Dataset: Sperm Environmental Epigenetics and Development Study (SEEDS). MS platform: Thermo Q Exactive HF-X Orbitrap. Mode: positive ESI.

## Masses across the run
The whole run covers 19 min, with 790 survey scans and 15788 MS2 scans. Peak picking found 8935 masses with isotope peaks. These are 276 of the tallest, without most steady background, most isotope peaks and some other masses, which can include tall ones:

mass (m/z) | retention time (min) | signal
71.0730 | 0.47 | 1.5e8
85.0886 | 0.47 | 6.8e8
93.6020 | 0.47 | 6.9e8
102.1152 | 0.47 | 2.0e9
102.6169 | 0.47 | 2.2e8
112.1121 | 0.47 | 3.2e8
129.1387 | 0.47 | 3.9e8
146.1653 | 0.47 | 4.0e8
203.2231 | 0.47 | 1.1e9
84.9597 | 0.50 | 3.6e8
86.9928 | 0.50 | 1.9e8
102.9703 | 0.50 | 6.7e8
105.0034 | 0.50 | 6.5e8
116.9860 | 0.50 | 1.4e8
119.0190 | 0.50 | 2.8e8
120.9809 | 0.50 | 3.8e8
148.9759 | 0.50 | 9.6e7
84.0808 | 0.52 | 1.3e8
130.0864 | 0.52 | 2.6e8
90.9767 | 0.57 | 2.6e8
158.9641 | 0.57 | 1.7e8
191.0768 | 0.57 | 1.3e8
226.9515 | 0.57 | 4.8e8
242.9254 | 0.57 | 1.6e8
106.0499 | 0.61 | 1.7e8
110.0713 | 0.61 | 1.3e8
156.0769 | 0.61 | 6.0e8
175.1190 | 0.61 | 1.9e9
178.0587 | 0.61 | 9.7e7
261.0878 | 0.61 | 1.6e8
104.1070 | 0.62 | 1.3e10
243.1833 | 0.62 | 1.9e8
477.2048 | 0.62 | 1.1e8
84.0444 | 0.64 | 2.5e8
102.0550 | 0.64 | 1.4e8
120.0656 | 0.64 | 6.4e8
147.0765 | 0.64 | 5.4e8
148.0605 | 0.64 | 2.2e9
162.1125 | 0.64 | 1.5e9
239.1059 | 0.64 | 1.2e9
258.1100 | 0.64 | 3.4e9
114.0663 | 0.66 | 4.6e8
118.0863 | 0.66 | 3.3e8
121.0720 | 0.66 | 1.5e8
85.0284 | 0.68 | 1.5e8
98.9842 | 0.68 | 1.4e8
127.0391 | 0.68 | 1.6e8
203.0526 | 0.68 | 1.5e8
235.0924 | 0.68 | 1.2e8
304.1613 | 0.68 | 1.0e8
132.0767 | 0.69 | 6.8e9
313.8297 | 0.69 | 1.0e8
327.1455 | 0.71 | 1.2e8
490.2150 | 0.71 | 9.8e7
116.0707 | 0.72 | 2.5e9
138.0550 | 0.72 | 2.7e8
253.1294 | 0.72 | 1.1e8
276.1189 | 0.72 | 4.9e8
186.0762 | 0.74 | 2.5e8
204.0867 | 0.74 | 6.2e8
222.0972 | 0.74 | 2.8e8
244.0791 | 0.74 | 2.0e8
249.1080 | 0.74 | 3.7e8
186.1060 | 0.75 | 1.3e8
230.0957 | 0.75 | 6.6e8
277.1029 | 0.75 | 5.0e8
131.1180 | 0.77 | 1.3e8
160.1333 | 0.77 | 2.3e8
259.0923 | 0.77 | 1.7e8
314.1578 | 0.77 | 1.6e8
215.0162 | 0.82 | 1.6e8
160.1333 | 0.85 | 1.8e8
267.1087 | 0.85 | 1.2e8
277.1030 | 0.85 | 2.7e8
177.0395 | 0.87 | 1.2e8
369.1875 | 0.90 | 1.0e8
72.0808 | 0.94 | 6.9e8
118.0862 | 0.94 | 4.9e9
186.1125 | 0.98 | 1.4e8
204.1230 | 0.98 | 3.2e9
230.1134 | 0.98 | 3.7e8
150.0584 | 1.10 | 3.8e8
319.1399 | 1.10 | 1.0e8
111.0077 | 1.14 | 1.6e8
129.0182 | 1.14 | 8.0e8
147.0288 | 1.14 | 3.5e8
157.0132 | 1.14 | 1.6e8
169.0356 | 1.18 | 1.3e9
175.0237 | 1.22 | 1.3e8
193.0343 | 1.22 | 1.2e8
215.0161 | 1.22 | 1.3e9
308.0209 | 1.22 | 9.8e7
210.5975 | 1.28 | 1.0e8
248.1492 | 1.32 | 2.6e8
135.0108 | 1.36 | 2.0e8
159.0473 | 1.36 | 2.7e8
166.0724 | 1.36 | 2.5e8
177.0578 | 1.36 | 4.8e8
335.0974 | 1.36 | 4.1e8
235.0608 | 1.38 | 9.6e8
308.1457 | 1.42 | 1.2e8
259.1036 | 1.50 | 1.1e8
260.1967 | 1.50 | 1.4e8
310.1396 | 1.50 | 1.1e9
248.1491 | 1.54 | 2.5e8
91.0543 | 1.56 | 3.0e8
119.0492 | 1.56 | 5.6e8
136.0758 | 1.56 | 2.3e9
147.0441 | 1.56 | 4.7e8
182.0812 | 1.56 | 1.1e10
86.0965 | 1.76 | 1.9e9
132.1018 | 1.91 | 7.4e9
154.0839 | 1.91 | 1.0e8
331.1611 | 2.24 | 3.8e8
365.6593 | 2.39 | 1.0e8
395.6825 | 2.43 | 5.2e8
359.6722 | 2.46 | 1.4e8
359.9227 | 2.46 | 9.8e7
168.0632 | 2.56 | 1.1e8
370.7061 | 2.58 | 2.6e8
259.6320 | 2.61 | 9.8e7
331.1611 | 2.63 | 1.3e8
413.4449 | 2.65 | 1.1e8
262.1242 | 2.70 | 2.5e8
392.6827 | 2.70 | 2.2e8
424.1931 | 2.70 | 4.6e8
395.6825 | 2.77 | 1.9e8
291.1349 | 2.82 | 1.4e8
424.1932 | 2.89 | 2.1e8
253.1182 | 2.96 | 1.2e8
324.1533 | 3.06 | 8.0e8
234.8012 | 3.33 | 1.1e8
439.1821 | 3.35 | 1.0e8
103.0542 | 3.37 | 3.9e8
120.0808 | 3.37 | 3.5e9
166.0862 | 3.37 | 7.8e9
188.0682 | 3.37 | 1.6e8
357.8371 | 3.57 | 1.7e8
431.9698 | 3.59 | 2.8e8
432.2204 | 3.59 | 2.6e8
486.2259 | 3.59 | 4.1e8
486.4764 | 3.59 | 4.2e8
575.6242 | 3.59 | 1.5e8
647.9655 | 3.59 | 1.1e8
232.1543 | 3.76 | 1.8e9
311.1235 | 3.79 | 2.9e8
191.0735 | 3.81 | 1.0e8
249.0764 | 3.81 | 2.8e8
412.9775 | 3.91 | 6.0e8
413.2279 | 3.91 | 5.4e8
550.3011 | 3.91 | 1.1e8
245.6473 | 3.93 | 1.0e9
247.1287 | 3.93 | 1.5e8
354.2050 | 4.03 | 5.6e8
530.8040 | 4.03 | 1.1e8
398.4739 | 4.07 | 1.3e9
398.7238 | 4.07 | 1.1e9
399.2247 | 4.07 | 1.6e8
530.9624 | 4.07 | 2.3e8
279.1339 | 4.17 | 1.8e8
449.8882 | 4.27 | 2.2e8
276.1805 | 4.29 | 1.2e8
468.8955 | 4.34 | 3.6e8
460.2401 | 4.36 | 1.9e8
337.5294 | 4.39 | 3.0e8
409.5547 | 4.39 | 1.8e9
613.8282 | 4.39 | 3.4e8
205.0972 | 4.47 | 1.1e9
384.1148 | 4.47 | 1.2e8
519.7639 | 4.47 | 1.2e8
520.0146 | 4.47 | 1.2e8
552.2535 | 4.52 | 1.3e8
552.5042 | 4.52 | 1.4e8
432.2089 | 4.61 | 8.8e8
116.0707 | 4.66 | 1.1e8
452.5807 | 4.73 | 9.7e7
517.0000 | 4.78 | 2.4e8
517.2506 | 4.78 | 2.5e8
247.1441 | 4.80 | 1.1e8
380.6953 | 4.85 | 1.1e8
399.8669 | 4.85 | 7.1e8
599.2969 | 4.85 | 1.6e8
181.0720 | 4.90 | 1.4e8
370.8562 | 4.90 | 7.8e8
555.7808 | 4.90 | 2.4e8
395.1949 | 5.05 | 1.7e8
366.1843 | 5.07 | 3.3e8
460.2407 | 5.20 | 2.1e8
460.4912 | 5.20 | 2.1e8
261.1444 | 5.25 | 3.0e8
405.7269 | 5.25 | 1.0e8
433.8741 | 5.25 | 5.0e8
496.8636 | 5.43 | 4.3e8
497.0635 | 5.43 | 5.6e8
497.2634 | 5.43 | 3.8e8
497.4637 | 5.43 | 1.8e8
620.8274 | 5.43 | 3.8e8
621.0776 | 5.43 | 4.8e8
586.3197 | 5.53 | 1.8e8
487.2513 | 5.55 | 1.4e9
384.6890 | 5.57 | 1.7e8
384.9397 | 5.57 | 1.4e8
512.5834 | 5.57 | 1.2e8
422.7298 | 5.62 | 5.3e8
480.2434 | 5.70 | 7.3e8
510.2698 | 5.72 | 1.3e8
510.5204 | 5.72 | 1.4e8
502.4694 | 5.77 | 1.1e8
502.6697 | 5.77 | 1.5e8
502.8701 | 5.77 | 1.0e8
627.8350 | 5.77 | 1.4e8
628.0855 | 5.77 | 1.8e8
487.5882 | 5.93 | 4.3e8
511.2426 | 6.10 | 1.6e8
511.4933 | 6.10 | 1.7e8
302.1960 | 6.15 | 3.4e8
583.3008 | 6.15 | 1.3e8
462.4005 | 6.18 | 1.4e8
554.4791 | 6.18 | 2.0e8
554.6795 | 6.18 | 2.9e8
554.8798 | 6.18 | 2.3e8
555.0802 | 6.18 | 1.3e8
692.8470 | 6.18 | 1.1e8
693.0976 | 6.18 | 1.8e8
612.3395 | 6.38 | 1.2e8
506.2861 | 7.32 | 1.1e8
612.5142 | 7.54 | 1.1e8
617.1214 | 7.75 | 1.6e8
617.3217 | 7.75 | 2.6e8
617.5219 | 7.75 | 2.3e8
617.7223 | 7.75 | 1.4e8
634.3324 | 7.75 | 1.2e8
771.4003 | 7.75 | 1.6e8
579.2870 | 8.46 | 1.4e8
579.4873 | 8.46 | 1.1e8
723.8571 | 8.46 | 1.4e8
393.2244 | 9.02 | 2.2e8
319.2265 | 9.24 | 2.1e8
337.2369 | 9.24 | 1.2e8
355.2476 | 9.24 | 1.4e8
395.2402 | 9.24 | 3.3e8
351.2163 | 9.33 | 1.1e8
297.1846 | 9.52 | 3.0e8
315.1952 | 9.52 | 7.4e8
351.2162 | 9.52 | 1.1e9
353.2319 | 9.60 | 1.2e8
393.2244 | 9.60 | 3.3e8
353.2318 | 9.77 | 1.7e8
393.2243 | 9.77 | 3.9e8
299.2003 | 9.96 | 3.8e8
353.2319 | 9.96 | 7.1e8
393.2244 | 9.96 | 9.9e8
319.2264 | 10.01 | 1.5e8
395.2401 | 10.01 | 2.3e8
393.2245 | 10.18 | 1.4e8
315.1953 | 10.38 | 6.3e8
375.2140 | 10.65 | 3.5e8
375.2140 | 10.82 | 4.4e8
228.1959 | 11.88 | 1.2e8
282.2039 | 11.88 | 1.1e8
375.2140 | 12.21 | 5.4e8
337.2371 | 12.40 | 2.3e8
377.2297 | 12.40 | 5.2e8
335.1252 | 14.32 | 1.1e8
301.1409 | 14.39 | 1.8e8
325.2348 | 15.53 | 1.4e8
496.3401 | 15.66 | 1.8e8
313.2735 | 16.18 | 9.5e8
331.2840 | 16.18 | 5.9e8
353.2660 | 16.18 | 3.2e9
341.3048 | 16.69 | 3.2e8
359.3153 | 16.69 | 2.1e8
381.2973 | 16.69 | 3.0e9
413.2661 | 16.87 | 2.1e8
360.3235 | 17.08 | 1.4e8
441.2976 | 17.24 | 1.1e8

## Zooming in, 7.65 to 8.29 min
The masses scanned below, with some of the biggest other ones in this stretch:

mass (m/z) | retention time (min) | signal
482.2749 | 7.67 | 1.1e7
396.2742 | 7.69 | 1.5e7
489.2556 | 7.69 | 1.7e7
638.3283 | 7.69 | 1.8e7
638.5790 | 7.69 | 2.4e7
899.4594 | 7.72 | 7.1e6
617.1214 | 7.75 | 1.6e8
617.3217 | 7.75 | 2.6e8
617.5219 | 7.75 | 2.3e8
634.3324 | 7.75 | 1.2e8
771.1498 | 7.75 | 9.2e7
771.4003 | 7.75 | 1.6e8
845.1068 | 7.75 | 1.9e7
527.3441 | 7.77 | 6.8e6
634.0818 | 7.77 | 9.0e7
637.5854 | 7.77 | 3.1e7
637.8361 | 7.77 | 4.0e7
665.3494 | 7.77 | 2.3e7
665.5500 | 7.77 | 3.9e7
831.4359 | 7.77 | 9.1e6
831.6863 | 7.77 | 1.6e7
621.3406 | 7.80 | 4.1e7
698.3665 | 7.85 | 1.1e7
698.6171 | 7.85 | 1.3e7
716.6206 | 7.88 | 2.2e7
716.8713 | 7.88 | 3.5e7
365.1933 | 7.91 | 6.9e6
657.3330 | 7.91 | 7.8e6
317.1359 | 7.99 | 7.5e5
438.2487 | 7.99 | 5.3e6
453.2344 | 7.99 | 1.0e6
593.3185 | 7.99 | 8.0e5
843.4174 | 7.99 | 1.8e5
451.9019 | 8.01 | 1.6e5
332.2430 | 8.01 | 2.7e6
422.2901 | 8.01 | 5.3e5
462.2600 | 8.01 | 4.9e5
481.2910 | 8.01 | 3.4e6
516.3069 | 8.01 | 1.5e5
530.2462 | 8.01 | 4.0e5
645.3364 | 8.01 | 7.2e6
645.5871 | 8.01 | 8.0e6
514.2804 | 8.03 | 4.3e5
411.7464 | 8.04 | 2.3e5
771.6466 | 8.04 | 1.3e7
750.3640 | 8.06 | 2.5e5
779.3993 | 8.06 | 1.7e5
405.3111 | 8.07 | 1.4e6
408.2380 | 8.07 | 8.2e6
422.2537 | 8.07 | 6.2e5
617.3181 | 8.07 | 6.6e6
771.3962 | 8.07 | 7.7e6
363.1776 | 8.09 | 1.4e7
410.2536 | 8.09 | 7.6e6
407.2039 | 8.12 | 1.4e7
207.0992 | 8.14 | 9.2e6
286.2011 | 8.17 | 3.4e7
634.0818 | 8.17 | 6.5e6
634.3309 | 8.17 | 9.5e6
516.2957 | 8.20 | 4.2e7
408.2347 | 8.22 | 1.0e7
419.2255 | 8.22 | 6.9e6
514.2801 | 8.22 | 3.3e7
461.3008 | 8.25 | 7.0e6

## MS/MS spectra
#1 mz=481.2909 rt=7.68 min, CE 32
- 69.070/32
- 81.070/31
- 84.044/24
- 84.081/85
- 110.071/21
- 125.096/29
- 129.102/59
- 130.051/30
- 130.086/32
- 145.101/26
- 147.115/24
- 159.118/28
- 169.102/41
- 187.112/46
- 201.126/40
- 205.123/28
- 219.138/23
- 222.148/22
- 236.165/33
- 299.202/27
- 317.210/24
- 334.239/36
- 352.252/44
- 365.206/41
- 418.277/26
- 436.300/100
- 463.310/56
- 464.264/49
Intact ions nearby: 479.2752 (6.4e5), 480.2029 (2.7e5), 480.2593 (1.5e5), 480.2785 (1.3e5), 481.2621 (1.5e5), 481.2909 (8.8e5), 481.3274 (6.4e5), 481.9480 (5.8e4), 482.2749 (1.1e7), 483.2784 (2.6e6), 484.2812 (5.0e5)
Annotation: Ion formula probably C25H41N2O7+. This scan alone may not settle the call. The spectrum may be mixed.
Assigned peaks: 69.070 C5H9+; 81.070 C6H9+; 84.044 C4H6NO+; 84.081 C5H10N+; 125.096 C8H13O+; 129.102 C6H13N2O+; 130.051 C5H8NO3+; 130.086 C6H12NO2+; 145.101 C11H13+; 159.118 C12H15+; 169.102 C13H13+; 187.112 C13H15O+; 205.123 C13H17O2+; 219.138 C14H19O2+; 222.148 C13H20NO2+; 236.165 C14H22NO2+; 334.239 C20H32NO3+; 352.252 C23H32N2O+•; 365.206 C19H29N2O5+; 464.264 C25H38NO7+ loss of NH3

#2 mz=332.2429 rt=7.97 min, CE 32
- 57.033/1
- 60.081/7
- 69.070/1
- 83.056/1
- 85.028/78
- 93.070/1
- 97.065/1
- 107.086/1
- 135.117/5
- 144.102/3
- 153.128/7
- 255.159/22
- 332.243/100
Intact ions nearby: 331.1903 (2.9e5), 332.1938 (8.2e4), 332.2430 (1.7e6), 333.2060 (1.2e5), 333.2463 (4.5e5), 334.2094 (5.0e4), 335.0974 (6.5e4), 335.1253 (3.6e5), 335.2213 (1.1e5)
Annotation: Lipid: CAR 10:0;O (C17H33NO5, [M+H]+).
Assigned peaks: 60.081 C3H10N+; 85.028 C4H5O2+; 135.117 C10H15+; 153.128 C10H17O+; 255.159 C14H23O4+; 332.243 precursor

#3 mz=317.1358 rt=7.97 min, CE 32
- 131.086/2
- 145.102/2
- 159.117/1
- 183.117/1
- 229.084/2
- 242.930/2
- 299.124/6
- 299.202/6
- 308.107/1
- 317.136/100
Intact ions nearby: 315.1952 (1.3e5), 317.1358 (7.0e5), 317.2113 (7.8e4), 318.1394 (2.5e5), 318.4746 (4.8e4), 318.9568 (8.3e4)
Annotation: Ion formula probably C16H22NaO5+.

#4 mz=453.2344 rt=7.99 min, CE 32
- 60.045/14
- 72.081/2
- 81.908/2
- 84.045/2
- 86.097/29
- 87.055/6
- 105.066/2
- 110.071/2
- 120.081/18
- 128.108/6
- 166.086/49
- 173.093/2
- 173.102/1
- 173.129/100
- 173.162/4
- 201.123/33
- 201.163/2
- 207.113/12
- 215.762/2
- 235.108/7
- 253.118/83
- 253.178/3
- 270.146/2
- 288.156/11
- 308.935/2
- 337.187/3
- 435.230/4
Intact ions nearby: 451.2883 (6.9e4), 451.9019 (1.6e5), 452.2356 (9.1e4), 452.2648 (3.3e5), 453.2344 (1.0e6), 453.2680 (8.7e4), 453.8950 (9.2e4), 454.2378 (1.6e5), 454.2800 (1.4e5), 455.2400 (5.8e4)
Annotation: Likely formula C21H32N4O7 ([M+H]+, ion C21H33N4O7+). Likely class: Polypeptides.
Assigned peaks: 60.045 C2H6NO+; 86.097 C5H12N+; 87.055 C3H7N2O+; 120.081 C8H10N+; 128.108 C7H14NO+; 166.086 C9H12NO2+; 173.129 C8H17N2O2+; 201.123 C9H17N2O3+; 207.113 C11H15N2O2+; 235.108 C12H15N2O3+; 253.118 C12H17N2O4+; 288.156 C12H22N3O5+
Possible structures for C21H32N4O7 [M+H]+ (probability): CCC(C)C(NC(=O)C(N)CO)C(=O)NC(CO)C(=O)NC(Cc1ccccc1)C(=O)O (in silico): 0.15; CC(C)CC(NC(=O)C(N)CO)C(=O)NC(CO)C(=O)NC(Cc1ccccc1)C(=O)O (in silico): 0.03; something else: 0.82

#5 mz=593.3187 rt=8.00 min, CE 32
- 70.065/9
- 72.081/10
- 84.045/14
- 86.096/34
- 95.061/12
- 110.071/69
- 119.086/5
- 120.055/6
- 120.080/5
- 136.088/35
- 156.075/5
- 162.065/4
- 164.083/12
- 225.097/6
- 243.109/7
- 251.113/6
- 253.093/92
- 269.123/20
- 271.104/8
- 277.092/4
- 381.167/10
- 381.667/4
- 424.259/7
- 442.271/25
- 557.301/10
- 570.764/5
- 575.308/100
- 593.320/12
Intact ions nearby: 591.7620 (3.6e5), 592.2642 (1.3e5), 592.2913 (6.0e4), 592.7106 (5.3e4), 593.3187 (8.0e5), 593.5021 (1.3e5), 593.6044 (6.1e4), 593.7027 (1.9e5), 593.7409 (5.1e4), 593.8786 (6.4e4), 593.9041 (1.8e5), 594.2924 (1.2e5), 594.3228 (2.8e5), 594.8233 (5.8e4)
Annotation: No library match. Candidate ion formulas, none certain: C29H45N4O9+, score 0.39. Losses from the precursor: H2O to 575.308. Fragments with one fitting formula: 120.080 C8H10N+, 120.055 C6H6N3+, 119.086 C9H11+, 110.071 C5H8N3+, 95.061 C5H7N2+, 86.096 C5H12N+, 84.045 C4H6NO+, 72.081 C4H10N+, 70.065 C4H8N+.

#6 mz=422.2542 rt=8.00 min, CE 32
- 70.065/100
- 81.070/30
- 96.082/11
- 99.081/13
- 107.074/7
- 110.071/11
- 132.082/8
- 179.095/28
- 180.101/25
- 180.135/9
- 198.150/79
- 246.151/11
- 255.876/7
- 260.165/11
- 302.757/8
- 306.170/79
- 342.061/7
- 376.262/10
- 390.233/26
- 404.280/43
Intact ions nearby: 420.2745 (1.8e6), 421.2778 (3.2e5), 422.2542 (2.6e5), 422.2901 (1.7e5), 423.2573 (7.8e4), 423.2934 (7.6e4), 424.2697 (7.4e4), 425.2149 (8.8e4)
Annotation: Ion formula probably C23H36NO6+. This scan alone may not settle the call.
Assigned peaks: 70.065 C4H8N+; 81.070 C6H9+; 96.082 C6H10N+; 99.081 C6H11O+; 180.101 C10H14NO2+; 260.165 C16H22NO2+; 306.170 C17H24NO4+
Possible structures for C23H35NO6 [M+H]+ (probability): CCN1C2OC3CCC2(C)C2C(OC)C4(O)C1C32C1CC2C(OC)CC4(O)C1C2O: 0.10; CCN1CC2(C)CCC(O)C34C5CC6C(OC)CC7(OCOC7(C(O)C23)C14)C5C6O: 0.03; something else: 0.87

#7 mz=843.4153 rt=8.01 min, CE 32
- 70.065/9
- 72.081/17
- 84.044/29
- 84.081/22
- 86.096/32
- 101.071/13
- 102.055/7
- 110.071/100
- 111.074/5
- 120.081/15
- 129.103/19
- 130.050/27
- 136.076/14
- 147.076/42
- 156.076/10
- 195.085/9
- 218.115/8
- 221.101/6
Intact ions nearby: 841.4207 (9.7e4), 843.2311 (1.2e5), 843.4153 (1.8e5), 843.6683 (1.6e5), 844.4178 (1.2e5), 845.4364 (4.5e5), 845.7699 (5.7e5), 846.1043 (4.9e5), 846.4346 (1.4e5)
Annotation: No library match. Formula: undetermined. Fragments with one fitting formula: 156.076 C6H10N3O2+, 147.076 C5H11N2O3+, 130.050 C5H8NO3+, 129.103 C6H13N2O+, 120.081 C8H10N+, 110.071 C5H8N3+, 102.055 C4H8NO2+, 101.071 C4H9N2O+, 86.096 C5H12N+, 84.081 C5H10N+, 84.044 C4H6NO+, 72.081 C4H10N+, 70.065 C4H8N+. The spectrum may be mixed.

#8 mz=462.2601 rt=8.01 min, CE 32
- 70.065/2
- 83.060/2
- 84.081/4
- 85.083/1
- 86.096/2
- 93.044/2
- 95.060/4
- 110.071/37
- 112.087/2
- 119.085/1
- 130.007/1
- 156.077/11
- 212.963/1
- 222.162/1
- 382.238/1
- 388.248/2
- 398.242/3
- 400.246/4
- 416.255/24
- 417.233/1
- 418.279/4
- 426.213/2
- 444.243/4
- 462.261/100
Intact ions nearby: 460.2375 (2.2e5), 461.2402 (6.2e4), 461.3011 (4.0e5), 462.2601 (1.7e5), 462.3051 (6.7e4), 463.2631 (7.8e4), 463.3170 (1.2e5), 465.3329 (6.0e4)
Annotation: Likely formula C24H35N3O6 ([M+H]+, ion C24H36N3O6+). Likely class: Carboxylic acids and derivatives.
Assigned peaks: 70.065 C4H8N+; 83.060 C4H7N2+; 84.081 C5H10N+; 86.096 C5H12N+; 93.044 C5H5N2+; 95.060 C5H7N2+; 110.071 C5H8N3+; 112.087 C5H10N3+; 156.077 C6H10N3O2+; 388.248 C23H34NO4+ loss of CH2N2O2; 416.255 C23H34N3O4+ loss of CH2O2; 462.261 precursor

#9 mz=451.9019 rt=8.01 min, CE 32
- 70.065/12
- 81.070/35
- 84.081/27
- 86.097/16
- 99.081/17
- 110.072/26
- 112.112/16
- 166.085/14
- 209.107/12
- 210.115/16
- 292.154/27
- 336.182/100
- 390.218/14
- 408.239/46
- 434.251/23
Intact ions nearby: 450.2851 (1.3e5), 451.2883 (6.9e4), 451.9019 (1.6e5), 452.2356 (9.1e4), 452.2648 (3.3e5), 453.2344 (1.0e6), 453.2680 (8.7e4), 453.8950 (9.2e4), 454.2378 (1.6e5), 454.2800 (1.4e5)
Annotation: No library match. Formula: undetermined. Fragments with one fitting formula: 112.112 C7H14N+, 99.081 C6H11O+, 86.097 C5H12N+, 84.081 C5H10N+, 81.070 C6H9+, 70.065 C4H8N+. The spectrum may be mixed.

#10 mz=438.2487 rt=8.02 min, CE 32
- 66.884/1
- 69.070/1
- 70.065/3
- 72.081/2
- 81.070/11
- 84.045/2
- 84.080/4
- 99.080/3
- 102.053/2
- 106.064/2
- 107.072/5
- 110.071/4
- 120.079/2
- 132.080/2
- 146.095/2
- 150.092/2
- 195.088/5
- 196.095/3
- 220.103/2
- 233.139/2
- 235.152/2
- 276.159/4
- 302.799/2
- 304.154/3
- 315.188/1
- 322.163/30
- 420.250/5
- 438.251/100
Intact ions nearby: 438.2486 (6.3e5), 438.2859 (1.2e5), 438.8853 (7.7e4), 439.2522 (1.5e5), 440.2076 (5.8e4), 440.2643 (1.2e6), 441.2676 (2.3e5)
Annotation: Ion formula probably C23H36NO7+. This scan alone may not settle the call.

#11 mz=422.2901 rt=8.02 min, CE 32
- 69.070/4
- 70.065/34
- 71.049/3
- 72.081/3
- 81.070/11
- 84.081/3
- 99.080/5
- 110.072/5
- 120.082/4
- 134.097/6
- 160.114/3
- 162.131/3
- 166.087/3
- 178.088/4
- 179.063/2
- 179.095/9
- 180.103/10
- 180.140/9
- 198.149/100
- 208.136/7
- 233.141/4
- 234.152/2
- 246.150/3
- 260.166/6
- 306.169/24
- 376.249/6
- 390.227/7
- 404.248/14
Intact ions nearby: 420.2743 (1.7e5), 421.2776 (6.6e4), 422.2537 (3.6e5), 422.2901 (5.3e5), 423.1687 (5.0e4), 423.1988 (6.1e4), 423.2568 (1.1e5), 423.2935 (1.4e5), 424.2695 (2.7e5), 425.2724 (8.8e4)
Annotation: Ion formula probably C24H40NO5+.
Assigned peaks: 69.070 C5H9+; 70.065 C4H8N+; 81.070 C6H9+; 99.080 C6H11O+; 134.097 C9H12N+; 198.149 C11H20NO2+; 260.166 C16H22NO2+; 376.249 C22H34NO4+ loss of C2H6O

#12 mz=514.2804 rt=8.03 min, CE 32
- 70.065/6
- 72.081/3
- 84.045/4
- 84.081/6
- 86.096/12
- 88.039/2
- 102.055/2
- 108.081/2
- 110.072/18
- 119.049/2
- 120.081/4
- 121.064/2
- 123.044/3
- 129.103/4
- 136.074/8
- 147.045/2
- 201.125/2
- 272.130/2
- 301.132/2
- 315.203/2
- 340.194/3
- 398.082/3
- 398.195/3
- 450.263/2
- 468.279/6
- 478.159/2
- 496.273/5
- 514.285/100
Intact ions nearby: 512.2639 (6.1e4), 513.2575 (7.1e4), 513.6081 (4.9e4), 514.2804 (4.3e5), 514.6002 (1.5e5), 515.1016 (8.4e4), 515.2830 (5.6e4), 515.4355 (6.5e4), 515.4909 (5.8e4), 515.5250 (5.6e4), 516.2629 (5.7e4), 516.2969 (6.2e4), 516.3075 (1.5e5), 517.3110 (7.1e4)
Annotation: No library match. Candidate ion formulas, none certain: C30H36N5O3+, score 0.18. Fragments with one fitting formula: 123.044 C7H7O2+, 120.081 C8H10N+, 110.072 C5H8N3+, 108.081 C7H10N+, 102.055 C4H8NO2+, 88.039 C3H6NO2+, 86.096 C5H12N+, 84.081 C5H10N+, 84.045 C4H6NO+, 72.081 C4H10N+, 70.065 C4H8N+.

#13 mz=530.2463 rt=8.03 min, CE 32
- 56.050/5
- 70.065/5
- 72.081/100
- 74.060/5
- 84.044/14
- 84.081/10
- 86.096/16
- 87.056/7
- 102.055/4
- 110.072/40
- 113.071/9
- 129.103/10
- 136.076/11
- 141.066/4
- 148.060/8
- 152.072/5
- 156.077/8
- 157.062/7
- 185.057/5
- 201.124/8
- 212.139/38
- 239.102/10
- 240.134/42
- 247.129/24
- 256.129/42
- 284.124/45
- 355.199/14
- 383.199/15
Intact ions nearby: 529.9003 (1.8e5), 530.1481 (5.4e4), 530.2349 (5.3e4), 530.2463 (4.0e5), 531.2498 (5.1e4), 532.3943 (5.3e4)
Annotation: Ion formula probably C22H36N5O10+. The call may need more than this one scan.
Assigned peaks: 56.050 C3H6N+; 70.065 C4H8N+; 72.081 C4H10N+; 74.060 C3H8NO+; 84.044 C4H6NO+; 84.081 C5H10N+; 86.096 C5H12N+; 87.056 C3H7N2O+; 102.055 C4H8NO2+; 110.072 C5H8N3+; 113.071 C5H9N2O+; 129.103 C6H13N2O+; 136.076 C8H10NO+; 141.066 C6H9N2O2+; 148.060 C5H10NO4+; 152.072 C8H10NO2+; 156.077 C6H10N3O2+; 157.062 C6H9N2O3+; 201.124 C9H17N2O3+; 212.139 C10H18N3O2+; 239.102 C11H15N2O4+; 240.134 C11H18N3O3+; 247.129 C10H19N2O5+; 256.129 C11H18N3O4+; 284.124 C12H18N3O5+

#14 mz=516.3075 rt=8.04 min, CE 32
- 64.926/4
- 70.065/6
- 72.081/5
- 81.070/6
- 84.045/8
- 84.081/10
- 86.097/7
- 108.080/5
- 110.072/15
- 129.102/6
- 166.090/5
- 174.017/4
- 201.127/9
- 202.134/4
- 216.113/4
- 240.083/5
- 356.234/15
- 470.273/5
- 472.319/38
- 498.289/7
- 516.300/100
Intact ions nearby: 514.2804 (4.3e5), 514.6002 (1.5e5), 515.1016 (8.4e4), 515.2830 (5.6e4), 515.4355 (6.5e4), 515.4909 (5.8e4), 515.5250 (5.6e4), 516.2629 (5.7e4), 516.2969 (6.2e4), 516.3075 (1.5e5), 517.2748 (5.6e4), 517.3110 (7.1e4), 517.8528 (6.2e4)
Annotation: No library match. Formula: undetermined. Losses from the precursor: CO2 to 472.319. Fragments with one fitting formula: 129.102 C6H13N2O+, 110.072 C5H8N3+, 86.097 C5H12N+, 84.081 C5H10N+, 84.045 C4H6NO+, 81.070 C6H9+, 72.081 C4H10N+, 70.065 C4H8N+.

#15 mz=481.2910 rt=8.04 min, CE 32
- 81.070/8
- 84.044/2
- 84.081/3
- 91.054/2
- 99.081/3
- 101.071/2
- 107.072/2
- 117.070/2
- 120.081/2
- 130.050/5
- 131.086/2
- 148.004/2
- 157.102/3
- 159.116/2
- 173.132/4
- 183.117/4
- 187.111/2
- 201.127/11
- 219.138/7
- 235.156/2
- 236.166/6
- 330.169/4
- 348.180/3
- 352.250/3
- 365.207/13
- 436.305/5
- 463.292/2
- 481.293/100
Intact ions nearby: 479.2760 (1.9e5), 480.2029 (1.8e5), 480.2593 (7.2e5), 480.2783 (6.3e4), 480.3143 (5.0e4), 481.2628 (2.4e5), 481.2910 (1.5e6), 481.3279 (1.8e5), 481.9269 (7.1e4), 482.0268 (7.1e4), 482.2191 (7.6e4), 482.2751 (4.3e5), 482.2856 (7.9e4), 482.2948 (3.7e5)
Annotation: Ion formula probably C25H41N2O7+. This scan alone may not settle the call.
Assigned peaks: 81.070 C6H9+; 84.044 C4H6NO+; 84.081 C5H10N+; 91.054 C7H7+; 99.081 C6H11O+; 101.071 C4H9N2O+; 107.072 C7H9N+•; 117.070 C9H9+; 120.081 C8H10N+; 130.050 C5H8NO3+; 131.086 C10H11+; 157.102 C12H13+; 159.116 C12H15+; 173.132 C13H17+; 183.117 C14H15+; 187.111 C13H15O+; 201.127 C14H17O+; 219.138 C14H19O2+; 235.156 C14H21NO2+•; 236.166 C14H22NO2+; 348.180 C19H26NO5+; 352.250 C23H32N2O+•; 365.207 C19H29N2O5+; 481.293 precursor

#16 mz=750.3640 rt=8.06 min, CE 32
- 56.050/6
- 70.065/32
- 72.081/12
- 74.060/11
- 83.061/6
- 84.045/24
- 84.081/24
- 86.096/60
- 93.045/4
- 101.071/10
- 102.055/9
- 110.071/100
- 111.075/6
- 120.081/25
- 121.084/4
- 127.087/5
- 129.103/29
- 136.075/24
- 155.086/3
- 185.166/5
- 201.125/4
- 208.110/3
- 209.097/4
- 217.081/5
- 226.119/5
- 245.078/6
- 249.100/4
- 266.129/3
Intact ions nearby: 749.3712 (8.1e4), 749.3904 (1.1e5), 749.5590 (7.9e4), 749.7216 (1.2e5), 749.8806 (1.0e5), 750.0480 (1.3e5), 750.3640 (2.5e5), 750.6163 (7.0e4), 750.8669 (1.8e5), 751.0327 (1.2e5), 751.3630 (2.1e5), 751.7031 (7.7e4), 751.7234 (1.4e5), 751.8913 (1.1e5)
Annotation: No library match. Formula: undetermined. Fragments with one fitting formula: 129.103 C6H13N2O+, 120.081 C8H10N+, 110.071 C5H8N3+, 102.055 C4H8NO2+, 101.071 C4H9N2O+, 86.096 C5H12N+, 84.081 C5H10N+, 84.045 C4H6NO+, 83.061 C4H7N2+, 74.060 C3H8NO+, 72.081 C4H10N+, 70.065 C4H8N+, 56.050 C3H6N+. The spectrum may be mixed.

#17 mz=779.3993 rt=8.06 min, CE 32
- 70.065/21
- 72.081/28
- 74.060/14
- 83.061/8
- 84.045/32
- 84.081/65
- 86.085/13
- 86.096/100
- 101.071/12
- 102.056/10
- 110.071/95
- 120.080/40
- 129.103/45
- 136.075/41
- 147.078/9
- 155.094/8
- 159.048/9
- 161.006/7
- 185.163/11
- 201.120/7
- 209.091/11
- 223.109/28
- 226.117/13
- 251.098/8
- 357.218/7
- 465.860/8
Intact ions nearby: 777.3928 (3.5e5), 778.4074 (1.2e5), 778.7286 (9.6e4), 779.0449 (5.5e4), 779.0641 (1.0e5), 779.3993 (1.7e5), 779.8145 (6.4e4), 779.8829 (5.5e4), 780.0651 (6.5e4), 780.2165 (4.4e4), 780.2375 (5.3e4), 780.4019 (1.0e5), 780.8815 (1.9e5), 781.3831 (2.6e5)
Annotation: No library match. Formula: undetermined. Fragments with one fitting formula: 129.103 C6H13N2O+, 110.071 C5H8N3+, 101.071 C4H9N2O+, 86.096 C5H12N+, 84.081 C5H10N+, 84.045 C4H6NO+, 83.061 C4H7N2+, 74.060 C3H8NO+, 72.081 C4H10N+, 70.065 C4H8N+. The spectrum may be mixed.

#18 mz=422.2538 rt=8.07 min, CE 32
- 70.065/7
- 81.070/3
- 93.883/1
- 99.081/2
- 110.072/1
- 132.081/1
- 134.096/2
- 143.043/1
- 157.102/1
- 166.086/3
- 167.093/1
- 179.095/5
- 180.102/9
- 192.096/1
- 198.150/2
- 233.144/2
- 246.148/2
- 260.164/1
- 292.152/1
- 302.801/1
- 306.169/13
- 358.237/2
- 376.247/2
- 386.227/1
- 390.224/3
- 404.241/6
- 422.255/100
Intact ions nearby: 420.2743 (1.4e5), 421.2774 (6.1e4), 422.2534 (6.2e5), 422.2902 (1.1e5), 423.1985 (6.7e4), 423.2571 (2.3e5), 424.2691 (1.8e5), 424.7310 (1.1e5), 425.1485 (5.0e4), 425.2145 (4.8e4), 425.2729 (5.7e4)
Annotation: Ion formula probably C23H36NO6+.
Assigned peaks: 70.065 C4H8N+; 81.070 C6H9+; 99.081 C6H11O+; 132.081 C9H10N+; 134.096 C9H12N+; 166.086 C9H12NO2+; 167.093 C9H13NO2+•; 180.102 C10H14NO2+; 198.150 C11H20NO2+; 246.148 C15H20NO2+; 260.164 C16H22NO2+; 306.169 C17H24NO4+; 422.255 precursor

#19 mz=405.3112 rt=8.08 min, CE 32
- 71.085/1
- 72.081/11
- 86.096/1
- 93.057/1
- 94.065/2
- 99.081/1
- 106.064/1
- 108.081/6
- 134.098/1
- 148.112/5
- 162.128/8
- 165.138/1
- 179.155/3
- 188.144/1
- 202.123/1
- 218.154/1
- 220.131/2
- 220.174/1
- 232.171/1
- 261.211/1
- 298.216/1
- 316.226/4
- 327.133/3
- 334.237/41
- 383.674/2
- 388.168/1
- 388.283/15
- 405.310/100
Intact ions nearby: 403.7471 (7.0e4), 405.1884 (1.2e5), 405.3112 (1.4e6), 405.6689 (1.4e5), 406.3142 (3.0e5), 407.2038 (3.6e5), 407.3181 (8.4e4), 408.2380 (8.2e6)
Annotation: Composition C24H41N2O3+; not identified further.
Assigned peaks: 72.081 C4H10N+; 94.065 C6H8N+; 108.081 C7H10N+; 148.112 C10H14N+; 162.128 C11H16N+; 179.155 C11H19N2+; 334.237 C20H32NO3+ loss of C4H9N; 405.310 precursor

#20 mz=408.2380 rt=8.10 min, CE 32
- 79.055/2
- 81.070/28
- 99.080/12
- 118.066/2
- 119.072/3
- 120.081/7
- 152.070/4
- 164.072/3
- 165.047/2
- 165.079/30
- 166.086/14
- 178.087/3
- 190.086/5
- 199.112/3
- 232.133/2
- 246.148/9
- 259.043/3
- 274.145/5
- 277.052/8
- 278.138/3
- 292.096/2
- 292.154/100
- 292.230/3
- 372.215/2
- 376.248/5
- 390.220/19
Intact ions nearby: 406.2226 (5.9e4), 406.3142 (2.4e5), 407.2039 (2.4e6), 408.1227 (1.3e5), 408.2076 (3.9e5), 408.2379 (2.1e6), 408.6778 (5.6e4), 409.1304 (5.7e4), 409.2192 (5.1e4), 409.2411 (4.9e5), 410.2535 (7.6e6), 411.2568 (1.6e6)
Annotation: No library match. Candidate ion formulas, none certain: C22H34NO6+, score 0.81. Under C22H34NO6+: peaks explained: 292.154 C16H22NO4+, 274.145 C16H20NO3+, 246.148 C15H20NO2+, 190.086 C11H12NO2+, 166.086 C9H12NO2+, 152.070 C8H10NO2+, 120.081 C8H10N+, 99.080 C6H11O+, 81.070 C6H9+.

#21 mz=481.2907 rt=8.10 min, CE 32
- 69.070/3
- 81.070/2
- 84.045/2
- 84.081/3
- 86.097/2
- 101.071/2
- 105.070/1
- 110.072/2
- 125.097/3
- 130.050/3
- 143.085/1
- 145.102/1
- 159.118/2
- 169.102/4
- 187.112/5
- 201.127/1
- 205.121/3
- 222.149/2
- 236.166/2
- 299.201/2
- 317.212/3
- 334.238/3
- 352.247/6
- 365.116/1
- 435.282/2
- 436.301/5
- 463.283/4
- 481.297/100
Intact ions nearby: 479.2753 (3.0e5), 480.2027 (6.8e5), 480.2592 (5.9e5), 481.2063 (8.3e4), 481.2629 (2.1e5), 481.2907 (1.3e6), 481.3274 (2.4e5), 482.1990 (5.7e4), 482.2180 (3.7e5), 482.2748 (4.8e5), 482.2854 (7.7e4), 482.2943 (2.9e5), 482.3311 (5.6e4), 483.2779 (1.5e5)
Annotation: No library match. Formula: undetermined. Losses from the precursor: C5H7NO3 to 352.247. Fragments with one fitting formula: 169.102 C13H13+, 143.085 C11H11+, 130.050 C5H8NO3+, 125.097 C8H13O+, 105.070 C8H9+, 101.071 C4H9N2O+, 86.097 C5H12N+, 84.081 C5H10N+, 84.045 C4H6NO+, 81.070 C6H9+, 69.070 C5H9+.

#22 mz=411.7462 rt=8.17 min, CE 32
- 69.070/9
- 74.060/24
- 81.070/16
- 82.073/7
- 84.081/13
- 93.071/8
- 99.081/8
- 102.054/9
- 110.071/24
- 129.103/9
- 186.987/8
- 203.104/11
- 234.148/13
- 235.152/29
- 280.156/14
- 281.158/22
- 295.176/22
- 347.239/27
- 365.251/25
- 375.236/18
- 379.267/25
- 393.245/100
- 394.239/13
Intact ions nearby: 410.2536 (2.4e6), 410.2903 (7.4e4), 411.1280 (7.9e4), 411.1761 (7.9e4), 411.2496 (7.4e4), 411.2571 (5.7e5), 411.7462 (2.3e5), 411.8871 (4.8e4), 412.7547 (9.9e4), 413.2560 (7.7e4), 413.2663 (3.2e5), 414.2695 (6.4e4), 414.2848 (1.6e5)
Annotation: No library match. Formula: undetermined. Fragments with one fitting formula: 129.103 C6H13N2O+, 110.071 C5H8N3+, 99.081 C6H11O+, 84.081 C5H10N+, 81.070 C6H9+, 74.060 C3H8NO+, 69.070 C5H9+. The spectrum may be mixed.

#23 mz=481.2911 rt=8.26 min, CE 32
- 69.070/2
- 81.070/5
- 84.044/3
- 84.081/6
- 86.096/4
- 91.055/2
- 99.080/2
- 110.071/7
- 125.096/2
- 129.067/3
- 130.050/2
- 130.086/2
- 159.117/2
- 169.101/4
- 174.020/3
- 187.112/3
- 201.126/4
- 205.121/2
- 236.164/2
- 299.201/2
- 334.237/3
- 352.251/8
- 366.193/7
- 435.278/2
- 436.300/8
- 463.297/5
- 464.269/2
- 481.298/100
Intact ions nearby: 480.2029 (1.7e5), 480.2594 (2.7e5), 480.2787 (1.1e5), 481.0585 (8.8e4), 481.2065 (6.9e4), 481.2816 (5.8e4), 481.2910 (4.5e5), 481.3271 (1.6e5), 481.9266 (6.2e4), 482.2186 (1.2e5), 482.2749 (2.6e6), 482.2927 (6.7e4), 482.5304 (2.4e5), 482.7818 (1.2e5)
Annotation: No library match. Formula: undetermined. Fragments with one fitting formula: 169.101 C13H13+, 159.117 C12H15+, 130.086 C6H12NO2+, 130.050 C5H8NO3+, 125.096 C8H13O+, 110.071 C5H8N3+, 99.080 C6H11O+, 86.096 C5H12N+, 84.081 C5H10N+, 84.044 C4H6NO+, 81.070 C6H9+, 69.070 C5H9+. The spectrum may be mixed.

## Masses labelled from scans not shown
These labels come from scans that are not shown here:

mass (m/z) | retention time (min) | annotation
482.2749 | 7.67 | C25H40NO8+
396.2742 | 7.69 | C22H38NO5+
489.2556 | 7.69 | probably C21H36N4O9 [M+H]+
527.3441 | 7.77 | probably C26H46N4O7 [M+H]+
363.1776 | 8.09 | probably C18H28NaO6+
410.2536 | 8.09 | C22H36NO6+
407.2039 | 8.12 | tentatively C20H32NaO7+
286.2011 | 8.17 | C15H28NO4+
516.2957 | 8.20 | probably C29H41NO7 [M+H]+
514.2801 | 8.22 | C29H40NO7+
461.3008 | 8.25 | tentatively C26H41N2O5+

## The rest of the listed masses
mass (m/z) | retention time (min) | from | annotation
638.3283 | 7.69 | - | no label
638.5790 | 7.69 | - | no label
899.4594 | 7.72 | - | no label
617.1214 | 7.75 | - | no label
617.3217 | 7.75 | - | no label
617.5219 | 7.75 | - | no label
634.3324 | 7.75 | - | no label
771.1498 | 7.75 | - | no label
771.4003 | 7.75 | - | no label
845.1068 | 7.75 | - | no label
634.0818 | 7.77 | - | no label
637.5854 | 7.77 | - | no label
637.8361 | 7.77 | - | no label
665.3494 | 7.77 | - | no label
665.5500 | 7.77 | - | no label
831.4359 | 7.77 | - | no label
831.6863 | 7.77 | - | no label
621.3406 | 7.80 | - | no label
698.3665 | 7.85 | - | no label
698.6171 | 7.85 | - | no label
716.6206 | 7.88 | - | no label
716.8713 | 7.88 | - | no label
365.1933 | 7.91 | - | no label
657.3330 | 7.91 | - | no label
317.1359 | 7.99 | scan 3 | tentatively C16H22NaO5+
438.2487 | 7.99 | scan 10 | tentatively C23H36NO7+
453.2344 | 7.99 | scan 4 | probably C21H32N4O7 [M+H]+
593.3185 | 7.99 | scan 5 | no label
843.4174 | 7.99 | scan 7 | no label
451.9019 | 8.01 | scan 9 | no label
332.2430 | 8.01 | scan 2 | CAR 10:0;O, C17H33NO5 [M+H]+
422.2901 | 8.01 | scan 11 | tentatively C24H40NO5+
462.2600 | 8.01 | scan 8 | probably C24H35N3O6 [M+H]+
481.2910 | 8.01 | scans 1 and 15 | tentatively C25H41N2O7+ (the spectrum may be mixed)
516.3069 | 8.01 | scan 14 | no label
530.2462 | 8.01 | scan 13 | tentatively C22H36N5O10+
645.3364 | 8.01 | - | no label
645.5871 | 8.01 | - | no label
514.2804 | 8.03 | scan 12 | no label
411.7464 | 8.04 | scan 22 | no label
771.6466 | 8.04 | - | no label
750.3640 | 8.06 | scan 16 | no label
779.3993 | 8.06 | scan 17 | no label
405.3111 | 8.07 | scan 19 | C24H41N2O3+
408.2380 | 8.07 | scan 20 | no label
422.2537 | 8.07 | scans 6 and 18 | tentatively C23H36NO6+
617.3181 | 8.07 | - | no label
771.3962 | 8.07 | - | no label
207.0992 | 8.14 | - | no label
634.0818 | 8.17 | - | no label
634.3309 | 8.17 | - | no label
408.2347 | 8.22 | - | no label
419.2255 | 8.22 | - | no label